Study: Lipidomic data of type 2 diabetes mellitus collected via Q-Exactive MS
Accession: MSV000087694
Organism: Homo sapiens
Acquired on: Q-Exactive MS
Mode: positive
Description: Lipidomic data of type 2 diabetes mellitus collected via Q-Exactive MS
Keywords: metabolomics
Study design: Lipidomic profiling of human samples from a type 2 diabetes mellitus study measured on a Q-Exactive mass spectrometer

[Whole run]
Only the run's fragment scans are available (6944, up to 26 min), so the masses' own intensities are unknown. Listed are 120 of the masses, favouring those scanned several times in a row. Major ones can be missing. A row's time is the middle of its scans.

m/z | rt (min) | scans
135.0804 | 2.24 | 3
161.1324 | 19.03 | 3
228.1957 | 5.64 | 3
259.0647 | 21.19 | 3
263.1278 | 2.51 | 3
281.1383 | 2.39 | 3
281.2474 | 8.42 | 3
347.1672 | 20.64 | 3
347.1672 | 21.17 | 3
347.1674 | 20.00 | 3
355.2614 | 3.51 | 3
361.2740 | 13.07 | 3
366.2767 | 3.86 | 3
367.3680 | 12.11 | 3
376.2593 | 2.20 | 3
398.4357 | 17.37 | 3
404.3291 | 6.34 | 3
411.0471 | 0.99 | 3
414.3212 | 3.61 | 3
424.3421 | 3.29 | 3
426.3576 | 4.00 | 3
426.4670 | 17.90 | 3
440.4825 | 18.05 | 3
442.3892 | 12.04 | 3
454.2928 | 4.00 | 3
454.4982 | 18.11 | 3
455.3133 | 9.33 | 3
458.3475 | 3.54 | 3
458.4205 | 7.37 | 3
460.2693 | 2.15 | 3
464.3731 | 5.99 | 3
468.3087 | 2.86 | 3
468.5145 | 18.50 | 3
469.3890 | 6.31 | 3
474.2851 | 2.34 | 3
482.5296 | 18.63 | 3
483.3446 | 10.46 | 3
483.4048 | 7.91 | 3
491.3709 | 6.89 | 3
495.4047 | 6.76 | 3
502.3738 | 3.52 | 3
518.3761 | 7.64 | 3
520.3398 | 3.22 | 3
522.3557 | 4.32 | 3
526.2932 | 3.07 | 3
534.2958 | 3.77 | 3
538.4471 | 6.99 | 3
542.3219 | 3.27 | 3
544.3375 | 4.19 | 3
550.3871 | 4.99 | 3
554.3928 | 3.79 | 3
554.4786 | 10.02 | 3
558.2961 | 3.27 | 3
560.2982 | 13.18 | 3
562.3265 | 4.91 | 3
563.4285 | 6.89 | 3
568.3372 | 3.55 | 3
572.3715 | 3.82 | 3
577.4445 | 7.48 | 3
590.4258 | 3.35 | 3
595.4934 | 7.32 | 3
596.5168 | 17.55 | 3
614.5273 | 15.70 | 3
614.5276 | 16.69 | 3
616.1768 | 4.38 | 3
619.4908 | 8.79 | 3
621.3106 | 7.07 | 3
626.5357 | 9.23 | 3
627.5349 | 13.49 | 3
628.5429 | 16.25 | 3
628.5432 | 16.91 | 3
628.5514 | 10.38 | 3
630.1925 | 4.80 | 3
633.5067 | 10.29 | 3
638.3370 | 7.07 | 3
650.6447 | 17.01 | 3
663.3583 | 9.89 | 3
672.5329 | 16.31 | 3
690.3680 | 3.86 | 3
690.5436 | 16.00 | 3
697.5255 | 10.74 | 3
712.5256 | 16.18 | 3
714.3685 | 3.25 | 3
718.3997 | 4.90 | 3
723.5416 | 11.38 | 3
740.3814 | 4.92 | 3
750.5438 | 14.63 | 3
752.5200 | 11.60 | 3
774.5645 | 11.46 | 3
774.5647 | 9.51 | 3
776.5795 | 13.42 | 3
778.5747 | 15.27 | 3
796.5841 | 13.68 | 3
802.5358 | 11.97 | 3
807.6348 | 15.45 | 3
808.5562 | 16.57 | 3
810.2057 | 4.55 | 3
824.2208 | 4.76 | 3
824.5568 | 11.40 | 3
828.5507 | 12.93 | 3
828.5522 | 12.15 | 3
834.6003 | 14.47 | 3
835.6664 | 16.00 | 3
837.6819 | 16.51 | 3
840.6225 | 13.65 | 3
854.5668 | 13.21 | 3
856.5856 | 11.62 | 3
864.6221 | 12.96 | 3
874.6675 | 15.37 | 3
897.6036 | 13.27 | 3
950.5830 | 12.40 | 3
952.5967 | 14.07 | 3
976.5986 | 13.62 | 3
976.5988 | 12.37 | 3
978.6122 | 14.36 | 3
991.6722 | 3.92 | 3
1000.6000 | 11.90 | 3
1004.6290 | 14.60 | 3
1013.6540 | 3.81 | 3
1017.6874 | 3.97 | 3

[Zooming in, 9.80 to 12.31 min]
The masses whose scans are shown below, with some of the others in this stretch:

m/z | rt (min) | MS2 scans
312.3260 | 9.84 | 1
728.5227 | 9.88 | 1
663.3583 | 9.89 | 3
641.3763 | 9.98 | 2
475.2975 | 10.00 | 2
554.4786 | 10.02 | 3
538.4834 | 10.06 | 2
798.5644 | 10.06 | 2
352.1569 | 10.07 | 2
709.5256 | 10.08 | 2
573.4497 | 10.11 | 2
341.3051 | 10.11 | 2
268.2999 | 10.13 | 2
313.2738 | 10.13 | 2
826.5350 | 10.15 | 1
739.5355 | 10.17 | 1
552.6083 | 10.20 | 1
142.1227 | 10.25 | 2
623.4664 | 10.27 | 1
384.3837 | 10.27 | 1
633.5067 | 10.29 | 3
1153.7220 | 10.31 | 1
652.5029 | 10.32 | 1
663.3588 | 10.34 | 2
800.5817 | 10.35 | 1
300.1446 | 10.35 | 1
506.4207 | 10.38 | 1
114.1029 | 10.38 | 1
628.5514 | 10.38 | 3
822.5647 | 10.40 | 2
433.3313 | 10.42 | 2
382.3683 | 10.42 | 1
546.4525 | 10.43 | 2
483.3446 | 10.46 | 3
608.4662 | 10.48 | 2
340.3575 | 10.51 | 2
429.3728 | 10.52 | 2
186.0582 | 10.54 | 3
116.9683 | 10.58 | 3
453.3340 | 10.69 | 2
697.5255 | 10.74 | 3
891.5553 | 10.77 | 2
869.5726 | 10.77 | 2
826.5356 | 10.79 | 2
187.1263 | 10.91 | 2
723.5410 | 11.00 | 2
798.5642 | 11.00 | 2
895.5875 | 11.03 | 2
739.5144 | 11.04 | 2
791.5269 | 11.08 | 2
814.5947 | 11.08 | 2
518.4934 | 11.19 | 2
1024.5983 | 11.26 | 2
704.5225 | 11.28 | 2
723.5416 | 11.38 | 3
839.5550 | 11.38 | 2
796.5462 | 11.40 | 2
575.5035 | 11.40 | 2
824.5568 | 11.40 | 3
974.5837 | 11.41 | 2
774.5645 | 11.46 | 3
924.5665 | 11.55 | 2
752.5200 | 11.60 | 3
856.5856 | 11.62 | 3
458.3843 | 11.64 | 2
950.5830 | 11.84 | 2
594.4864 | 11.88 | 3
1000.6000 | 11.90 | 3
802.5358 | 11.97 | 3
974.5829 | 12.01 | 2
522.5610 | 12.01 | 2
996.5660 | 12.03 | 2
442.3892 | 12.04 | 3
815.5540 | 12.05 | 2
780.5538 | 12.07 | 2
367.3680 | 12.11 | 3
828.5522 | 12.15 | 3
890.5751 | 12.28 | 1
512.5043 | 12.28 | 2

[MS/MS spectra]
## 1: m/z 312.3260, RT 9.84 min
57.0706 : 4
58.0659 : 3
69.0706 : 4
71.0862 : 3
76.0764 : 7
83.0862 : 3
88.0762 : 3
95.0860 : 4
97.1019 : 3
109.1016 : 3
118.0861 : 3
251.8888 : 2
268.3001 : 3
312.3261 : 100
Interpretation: The ion is C20H42NO+. (p = 0.92).
Fragment ions:
- m/z 57.0706 C4H9+
- m/z 58.0659 C3H8N+
- m/z 69.0706 C5H9+
- m/z 71.0862 C5H11+
- m/z 76.0764 C3H10NO+
- m/z 83.0862 C6H11+
- m/z 88.0762 C4H10NO+
- m/z 95.0860 C7H11+
- m/z 97.1019 C7H13+
- m/z 109.1016 C8H13+
- m/z 268.3001 C18H38N+
- m/z 312.3261 C20H42NO+ (precursor)

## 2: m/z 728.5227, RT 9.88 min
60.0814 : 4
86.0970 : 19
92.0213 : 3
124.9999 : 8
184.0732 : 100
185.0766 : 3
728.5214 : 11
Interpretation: PC 32:3, C40H74NO8P, [M+H]+; phosphatidylcholine by its class-specific fragments.
Fragment ions:
- m/z 86.0970 C5H12N+
- m/z 124.9999 C2H6O4P+
- m/z 184.0732 C5H15NO4P+
- m/z 728.5214 C40H75NO8P+ (precursor)

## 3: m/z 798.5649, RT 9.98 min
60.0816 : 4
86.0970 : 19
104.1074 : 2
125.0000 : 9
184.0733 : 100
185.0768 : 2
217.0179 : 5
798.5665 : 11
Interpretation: Lipid PC 36:4;O (C44H80NO9P, [M+H]+); chains and positions are not fixed. (p = 0.96).
Fragment ions:
- m/z 86.0970 C5H12N+
- m/z 125.0000 C2H6O4P+
- m/z 184.0733 C5H15NO4P+
- m/z 798.5665 C44H81NO9P+ (precursor)

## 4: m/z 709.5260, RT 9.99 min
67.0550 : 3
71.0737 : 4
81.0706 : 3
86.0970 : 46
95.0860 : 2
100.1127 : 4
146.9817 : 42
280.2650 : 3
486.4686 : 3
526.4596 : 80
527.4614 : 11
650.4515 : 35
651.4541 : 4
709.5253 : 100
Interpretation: Likely formula C38H75N2O6P ([M+Na]+, ion C38H75N2NaO6P+). (p = 0.99). Likely class: Sphingolipids.
Fragment ions:
- m/z 86.0970 C5H12N+
- m/z 100.1127 C6H14N+
- m/z 146.9817 C2H5NaO4P+
- m/z 526.4596 C33H61NNaO2+
- m/z 709.5253 C38H75N2NaO6P+ (precursor)

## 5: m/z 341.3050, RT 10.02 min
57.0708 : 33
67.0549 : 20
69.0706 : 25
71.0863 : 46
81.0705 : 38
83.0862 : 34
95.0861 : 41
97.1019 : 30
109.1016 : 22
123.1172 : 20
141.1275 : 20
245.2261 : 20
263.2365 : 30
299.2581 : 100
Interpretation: Likely formula C21H40O3 ([M+H]+, ion C21H41O3+). (p = 0.91).
Fragment ions:
- m/z 57.0708 C4H9+
- m/z 67.0549 C5H7+
- m/z 69.0706 C5H9+
- m/z 71.0863 C5H11+
- m/z 81.0705 C6H9+
- m/z 83.0862 C6H11+
- m/z 95.0861 C7H11+
- m/z 97.1019 C7H13+
- m/z 109.1016 C8H13+
- m/z 123.1172 C9H15+
- m/z 141.1275 C9H17O+
- m/z 299.2581 C18H35O3+

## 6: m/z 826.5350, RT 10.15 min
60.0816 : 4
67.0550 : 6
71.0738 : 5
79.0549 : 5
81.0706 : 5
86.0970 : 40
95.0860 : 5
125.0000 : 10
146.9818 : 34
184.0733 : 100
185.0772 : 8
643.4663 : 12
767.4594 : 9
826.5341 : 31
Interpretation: Tentative composition C46H78NNaO8P+. (p = 0.84). Likely class: Glycerophospholipids.
Fragment ions:
- m/z 67.0550 C5H7+
- m/z 79.0549 C6H7+
- m/z 81.0706 C6H9+
- m/z 86.0970 C5H12N+
- m/z 95.0860 C7H11+
- m/z 146.9818 C2H5NaO4P+
- m/z 826.5341 C46H78NNaO8P+ (precursor)

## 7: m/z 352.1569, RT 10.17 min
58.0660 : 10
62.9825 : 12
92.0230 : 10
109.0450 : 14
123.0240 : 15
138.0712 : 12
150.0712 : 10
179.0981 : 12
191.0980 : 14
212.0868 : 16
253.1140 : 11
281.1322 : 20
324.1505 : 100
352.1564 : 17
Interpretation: Unknown.

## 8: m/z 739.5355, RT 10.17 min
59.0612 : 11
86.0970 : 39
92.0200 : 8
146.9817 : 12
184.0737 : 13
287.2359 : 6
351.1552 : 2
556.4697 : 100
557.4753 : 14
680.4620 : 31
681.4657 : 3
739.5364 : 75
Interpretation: The ion is C39H77N2NaO7P+.

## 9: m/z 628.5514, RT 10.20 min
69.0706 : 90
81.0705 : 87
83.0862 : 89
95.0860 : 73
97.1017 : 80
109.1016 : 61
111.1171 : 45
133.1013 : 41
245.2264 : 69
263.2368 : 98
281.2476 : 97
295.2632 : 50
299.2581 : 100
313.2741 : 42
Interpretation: Likely formula C37H70O6 ([M+NH4]+, ion C37H74NO6+). (p = 0.85).
Fragment ions:
- m/z 69.0706 C5H9+
- m/z 81.0705 C6H9+
- m/z 83.0862 C6H11+
- m/z 95.0860 C7H11+
- m/z 97.1017 C7H13+
- m/z 109.1016 C8H13+
- m/z 111.1171 C8H15+
- m/z 133.1013 C10H13+
- m/z 245.2264 C18H29+
- m/z 281.2476 C18H33O2+
- m/z 295.2632 C19H35O2+
- m/z 313.2741 C19H37O3+

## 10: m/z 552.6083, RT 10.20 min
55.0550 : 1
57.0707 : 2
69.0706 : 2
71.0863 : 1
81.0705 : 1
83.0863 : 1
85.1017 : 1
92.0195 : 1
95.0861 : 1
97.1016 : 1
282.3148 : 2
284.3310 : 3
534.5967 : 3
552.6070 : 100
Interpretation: The ion is C37H78NO+. (p = 1.00).
Fragment ions:
- m/z 55.0550 C4H7+
- m/z 57.0707 C4H9+
- m/z 69.0706 C5H9+
- m/z 71.0863 C5H11+
- m/z 81.0705 C6H9+
- m/z 83.0863 C6H11+
- m/z 85.1017 C6H13+
- m/z 95.0861 C7H11+
- m/z 97.1016 C7H13+
- m/z 552.6070 C37H78NO+ (precursor)

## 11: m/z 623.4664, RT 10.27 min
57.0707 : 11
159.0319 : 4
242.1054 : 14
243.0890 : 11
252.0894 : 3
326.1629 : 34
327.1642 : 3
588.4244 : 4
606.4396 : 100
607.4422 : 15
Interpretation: Formula candidates: C34H64N4O4P+, score 0.09.

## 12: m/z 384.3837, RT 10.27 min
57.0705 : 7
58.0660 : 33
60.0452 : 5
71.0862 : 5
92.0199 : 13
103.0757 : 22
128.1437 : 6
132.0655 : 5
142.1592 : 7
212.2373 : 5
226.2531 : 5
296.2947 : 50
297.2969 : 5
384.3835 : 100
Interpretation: The ion is C24H50NO2+. (p = 0.99).
Fragment ions:
- m/z 57.0705 C4H9+
- m/z 58.0660 C3H8N+
- m/z 60.0452 C2H6NO+
- m/z 71.0862 C5H11+
- m/z 103.0757 C5H11O2+
- m/z 128.1437 C8H18N+
- m/z 142.1592 C9H20N+
- m/z 212.2373 C14H30N+
- m/z 226.2531 C15H32N+
- m/z 384.3835 C24H50NO2+ (precursor)

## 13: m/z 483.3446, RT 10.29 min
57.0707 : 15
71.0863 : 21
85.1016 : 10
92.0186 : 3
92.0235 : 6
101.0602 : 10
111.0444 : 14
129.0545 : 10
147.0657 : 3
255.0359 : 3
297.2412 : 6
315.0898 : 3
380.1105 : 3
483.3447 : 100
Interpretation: Likely formula C29H48O4 ([M+Na]+, ion C29H48NaO4+). (p = 0.87). Likely class: Benzene and substituted derivatives. Another ion of the same compound would help confirm this.
Fragment ions:
- m/z 57.0707 C4H9+
- m/z 71.0863 C5H11+
- m/z 85.1016 C6H13+
- m/z 101.0602 C5H9O2+
- m/z 111.0444 C6H7O2+
- m/z 129.0545 C6H9O3+
- m/z 147.0657 C6H11O4+
- m/z 297.2412 C16H34NaO3+
- m/z 483.3447 C29H48NaO4+ (precursor)

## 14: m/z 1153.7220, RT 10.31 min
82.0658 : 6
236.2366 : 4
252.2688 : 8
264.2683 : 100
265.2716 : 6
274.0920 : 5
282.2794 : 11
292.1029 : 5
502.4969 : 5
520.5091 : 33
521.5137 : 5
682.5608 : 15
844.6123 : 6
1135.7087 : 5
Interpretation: The ion is C57H105N2O21+.

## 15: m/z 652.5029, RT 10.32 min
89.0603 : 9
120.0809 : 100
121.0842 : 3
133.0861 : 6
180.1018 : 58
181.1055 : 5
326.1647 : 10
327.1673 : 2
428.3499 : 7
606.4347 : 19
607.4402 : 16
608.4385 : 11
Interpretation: Tentative composition C40H66N3O4+. (p = 0.69).
Fragment ions:
- m/z 120.0809 C8H10N+
- m/z 180.1018 C10H14NO2+
- m/z 428.3499 C23H46N3O4+

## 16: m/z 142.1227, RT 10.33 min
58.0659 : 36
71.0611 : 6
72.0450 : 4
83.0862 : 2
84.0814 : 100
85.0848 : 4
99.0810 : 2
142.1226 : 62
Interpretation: Likely formula C8H15NO ([M+H]+, ion C8H16NO+). (p = 0.72).
Fragment ions:
- m/z 58.0659 C3H8N+
- m/z 72.0450 C3H6NO+
- m/z 84.0814 C5H10N+
- m/z 142.1226 C8H16NO+ (precursor)

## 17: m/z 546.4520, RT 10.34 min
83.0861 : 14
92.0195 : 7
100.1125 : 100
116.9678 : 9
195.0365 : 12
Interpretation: Formula candidates: C34H60NO4+, score 0.76. Under C34H60NO4+: assigned product ions: 100.1125 C6H14N+, 83.0861 C6H11+.

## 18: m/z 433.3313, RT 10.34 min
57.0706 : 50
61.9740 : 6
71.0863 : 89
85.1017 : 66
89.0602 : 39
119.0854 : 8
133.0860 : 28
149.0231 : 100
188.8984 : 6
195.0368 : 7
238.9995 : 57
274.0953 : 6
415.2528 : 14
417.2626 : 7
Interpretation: Likely formula C27H44O4 ([M+H]+, ion C27H45O4+). (p = 0.87). Likely class: Benzene and substituted derivatives.
Fragment ions:
- m/z 57.0706 C4H9+
- m/z 71.0863 C5H11+
- m/z 85.1017 C6H13+
- m/z 119.0854 C9H11+
- m/z 149.0231 C8H5O3+
Candidates for C27H44O4 [M+H]+, with the chance of each:
- CC(C)CCCCCCCOC(=O)c1ccccc1C(=O)OCCCCCCC(C)C (14%)
- 2-O-decyl 1-O-nonyl benzene-1,2-dicarboxylate, CCCCCCCCCCOC(=O)c1ccccc1C(=O)OCCCCCCCCC (9%)
- other (77%)

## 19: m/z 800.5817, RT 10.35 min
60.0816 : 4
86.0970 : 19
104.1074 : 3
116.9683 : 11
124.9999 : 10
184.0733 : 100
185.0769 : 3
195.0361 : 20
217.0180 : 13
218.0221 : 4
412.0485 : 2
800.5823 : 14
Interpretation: Tentative composition C44H83NO9P+. (p = 0.88). Likely class: Glycerophospholipids.
Fragment ions:
- m/z 60.0816 C3H10N+
- m/z 86.0970 C5H12N+
- m/z 124.9999 C2H6O4P+
- m/z 184.0733 C5H15NO4P+
- m/z 800.5823 C44H83NO9P+ (precursor)

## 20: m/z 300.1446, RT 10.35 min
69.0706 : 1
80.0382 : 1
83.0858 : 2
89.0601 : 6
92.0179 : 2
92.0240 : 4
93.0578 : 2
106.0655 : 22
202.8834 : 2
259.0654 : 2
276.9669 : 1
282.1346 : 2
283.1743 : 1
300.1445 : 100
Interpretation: Precursor loses H2O to 282.1346. Formula candidates: C14H22NO6+, score 0.89. The first would be C14H21NO6 as [M+H]+. Under C14H22NO6+: peaks explained: 282.1346 C14H20NO5+, 106.0655 C7H8N+, 89.0601 C4H9O2+, 83.0858 C6H11+, 69.0706 C5H9+.

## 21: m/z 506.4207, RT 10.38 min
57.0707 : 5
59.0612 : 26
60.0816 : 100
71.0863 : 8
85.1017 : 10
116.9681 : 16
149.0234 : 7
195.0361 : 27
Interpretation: Tentative composition C31H56NO4+. This spectrum alone may not be enough to confirm it. (p = 0.60).
Fragment ions:
- m/z 57.0707 C4H9+
- m/z 71.0863 C5H11+
- m/z 85.1017 C6H13+
- m/z 149.0234 C8H5O3+

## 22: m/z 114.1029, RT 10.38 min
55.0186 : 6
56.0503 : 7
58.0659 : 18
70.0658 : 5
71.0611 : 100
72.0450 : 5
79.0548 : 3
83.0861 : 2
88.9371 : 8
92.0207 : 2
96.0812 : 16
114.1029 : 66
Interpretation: Likely formula C5H11N3 ([M+H]+, ion C5H12N3+). (p = 0.73).
Fragment ions:
- m/z 56.0503 C3H6N+
- m/z 58.0659 C3H8N+
- m/z 70.0658 C4H8N+
- m/z 71.0611 C3H7N2+
- m/z 114.1029 C5H12N3+ (precursor)

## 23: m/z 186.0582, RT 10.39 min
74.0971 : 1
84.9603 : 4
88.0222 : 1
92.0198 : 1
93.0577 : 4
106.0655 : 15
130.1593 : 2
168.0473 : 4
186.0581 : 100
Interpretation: Tentative composition C8H12NO2S+. (p = 0.62).
Fragment ions:
- m/z 88.0222 C3H6NS+
- m/z 93.0577 C6H7N+•
- m/z 106.0655 C7H8N+
- m/z 186.0581 C8H12NO2S+ (precursor)

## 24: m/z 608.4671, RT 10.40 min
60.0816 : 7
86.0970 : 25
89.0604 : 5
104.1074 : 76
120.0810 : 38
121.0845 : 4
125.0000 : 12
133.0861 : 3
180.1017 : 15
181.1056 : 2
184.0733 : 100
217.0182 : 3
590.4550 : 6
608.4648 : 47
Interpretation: Probably LPC 24:0, C32H66NO7P, as [M+H]+. (p = 0.82).
Fragment ions:
- m/z 60.0816 C3H10N+
- m/z 86.0970 C5H12N+
- m/z 104.1074 C5H14NO+
- m/z 120.0810 C8H10N+
- m/z 125.0000 C2H6O4P+
- m/z 180.1017 C10H14NO2+
- m/z 184.0733 C5H15NO4P+
- m/z 590.4550 C32H65NO6P+
- m/z 608.4648 C32H67NO7P+ (precursor)

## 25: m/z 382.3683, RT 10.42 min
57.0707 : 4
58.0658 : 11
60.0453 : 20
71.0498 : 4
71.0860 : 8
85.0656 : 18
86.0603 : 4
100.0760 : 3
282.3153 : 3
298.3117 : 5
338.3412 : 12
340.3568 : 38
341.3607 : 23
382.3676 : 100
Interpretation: Tentative composition C24H48NO2+.

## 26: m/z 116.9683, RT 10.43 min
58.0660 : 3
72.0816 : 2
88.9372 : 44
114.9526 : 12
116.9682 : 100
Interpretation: Reads as inorganic or metal-containing ion. (p = 0.80)

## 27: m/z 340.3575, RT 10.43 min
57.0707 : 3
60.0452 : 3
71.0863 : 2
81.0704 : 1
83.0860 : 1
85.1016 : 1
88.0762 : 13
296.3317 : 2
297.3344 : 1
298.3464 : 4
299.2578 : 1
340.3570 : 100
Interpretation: [M+H]+ of C22H45NO; a weak lead is N-icosylacetamide, CCCCCCCCCCCCCCCCCCCCNC(C)=O or something close to it. (p = 0.59).
Fragment ions:
- m/z 57.0707 C4H9+
- m/z 60.0452 C2H6NO+
- m/z 71.0863 C5H11+
- m/z 81.0704 C6H9+
- m/z 83.0860 C6H11+
- m/z 85.1016 C6H13+
- m/z 88.0762 C4H10NO+
- m/z 296.3317 C20H42N+
- m/z 340.3570 C22H46NO+ (precursor)

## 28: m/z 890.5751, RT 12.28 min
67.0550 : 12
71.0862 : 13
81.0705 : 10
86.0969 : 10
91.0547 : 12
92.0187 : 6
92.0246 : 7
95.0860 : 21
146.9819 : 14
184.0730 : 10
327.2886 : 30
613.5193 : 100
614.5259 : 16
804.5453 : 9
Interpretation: Lipid PI 37:4 (C46H81O13P, [M+NH4]+); chains and positions are not fixed. (p = 0.90).
Fragment ions:
- m/z 67.0550 C5H7+
- m/z 71.0862 C5H11+
- m/z 81.0705 C6H9+
- m/z 91.0547 C7H7+
- m/z 95.0860 C7H11+
- m/z 184.0730 C5H15NO4P+
- m/z 613.5193 C40H69O4+

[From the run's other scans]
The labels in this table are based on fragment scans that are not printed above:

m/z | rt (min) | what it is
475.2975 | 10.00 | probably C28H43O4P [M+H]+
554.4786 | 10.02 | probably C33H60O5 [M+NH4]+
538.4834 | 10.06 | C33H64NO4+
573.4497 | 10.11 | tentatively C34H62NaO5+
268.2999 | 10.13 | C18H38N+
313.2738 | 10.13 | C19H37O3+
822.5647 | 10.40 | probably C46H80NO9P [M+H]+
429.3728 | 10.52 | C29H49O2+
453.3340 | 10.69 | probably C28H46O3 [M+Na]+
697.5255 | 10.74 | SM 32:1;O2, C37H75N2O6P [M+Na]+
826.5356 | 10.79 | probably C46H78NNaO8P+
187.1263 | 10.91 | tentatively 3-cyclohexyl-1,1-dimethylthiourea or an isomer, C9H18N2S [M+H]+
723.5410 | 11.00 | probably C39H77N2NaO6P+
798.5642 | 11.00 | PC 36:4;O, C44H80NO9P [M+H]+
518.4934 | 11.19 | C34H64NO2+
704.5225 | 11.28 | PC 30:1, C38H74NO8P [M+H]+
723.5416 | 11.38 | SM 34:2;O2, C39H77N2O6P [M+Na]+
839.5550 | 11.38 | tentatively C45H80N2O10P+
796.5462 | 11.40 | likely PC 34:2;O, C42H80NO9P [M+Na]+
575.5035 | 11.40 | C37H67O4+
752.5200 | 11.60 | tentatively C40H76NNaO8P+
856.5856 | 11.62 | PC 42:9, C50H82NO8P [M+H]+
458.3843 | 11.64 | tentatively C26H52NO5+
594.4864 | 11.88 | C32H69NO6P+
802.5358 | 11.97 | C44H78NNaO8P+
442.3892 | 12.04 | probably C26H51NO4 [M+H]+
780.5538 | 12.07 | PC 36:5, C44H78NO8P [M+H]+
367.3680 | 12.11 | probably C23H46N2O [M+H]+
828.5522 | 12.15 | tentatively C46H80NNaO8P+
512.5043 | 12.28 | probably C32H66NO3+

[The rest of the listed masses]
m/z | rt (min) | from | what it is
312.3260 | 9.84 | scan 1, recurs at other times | C20H42NO+ (perhaps background, or a peak's tail)
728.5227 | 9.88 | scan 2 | PC 32:3, C40H74NO8P [M+H]+
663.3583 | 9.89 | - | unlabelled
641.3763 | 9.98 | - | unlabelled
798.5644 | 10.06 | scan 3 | PC 36:4;O, C44H80NO9P [M+H]+
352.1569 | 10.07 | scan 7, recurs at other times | unlabelled (perhaps background, or a peak's tail)
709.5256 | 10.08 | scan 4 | probably C38H75N2O6P [M+Na]+
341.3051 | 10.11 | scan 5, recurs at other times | probably C21H40O3 [M+H]+ (perhaps background, or a peak's tail)
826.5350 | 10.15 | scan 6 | tentatively C46H78NNaO8P+
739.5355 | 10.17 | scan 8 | probably C39H77N2NaO7P+
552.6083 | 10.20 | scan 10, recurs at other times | C37H78NO+ (perhaps background, or a peak's tail)
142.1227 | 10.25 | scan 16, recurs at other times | probably C8H15NO [M+H]+ (perhaps background, or a peak's tail)
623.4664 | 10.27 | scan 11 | unlabelled
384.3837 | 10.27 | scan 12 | C24H50NO2+
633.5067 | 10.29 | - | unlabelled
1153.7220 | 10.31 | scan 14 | probably C57H105N2O21+
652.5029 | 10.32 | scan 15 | tentatively C40H66N3O4+
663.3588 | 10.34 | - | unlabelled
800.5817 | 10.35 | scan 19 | tentatively C44H83NO9P+
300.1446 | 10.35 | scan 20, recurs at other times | unlabelled (perhaps background, or a peak's tail)
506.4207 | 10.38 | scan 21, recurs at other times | tentatively C31H56NO4+ (perhaps background, or a peak's tail)
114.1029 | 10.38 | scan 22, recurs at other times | probably C5H11N3 [M+H]+ (perhaps background, or a peak's tail)
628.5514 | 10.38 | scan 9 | probably C37H70O6 [M+NH4]+
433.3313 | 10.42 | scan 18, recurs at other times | probably C27H44O4 [M+H]+ (perhaps background, or a peak's tail)
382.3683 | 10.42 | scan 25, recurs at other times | tentatively C24H48NO2+ (perhaps background, or a peak's tail)
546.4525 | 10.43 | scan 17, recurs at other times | unlabelled (perhaps background, or a peak's tail)
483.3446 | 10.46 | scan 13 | probably C29H48O4 [M+Na]+
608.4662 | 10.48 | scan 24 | likely LPC 24:0, C32H66NO7P [M+H]+
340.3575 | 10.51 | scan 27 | tentatively N-icosylacetamide or an isomer, C22H45NO [M+H]+
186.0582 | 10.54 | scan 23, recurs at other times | tentatively C8H12NO2S+ (perhaps background, or a peak's tail)
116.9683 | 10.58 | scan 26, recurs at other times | probably an inorganic or metal-containing ion (perhaps background, or a peak's tail)
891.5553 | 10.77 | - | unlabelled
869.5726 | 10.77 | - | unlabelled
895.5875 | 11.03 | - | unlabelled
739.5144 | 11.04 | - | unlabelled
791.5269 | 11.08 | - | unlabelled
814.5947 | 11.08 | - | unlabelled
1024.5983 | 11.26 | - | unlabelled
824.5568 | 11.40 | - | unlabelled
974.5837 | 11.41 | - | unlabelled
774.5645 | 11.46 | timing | probably [M+H]+ of the molecule that gives 796.5462 (likely PC 34:2;O)
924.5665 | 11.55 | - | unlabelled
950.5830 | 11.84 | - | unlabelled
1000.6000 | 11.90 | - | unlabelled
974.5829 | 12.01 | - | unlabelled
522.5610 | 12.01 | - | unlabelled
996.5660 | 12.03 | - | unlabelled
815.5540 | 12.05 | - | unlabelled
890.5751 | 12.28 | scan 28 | PI 37:4, C46H81O13P [M+NH4]+

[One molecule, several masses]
- At 11.40 min, 2 masses probably come from one molecule, likely PC 34:2;O (C42H80NO9P): 796.5462 [M+Na]+ and 774.5645 [M+H]+.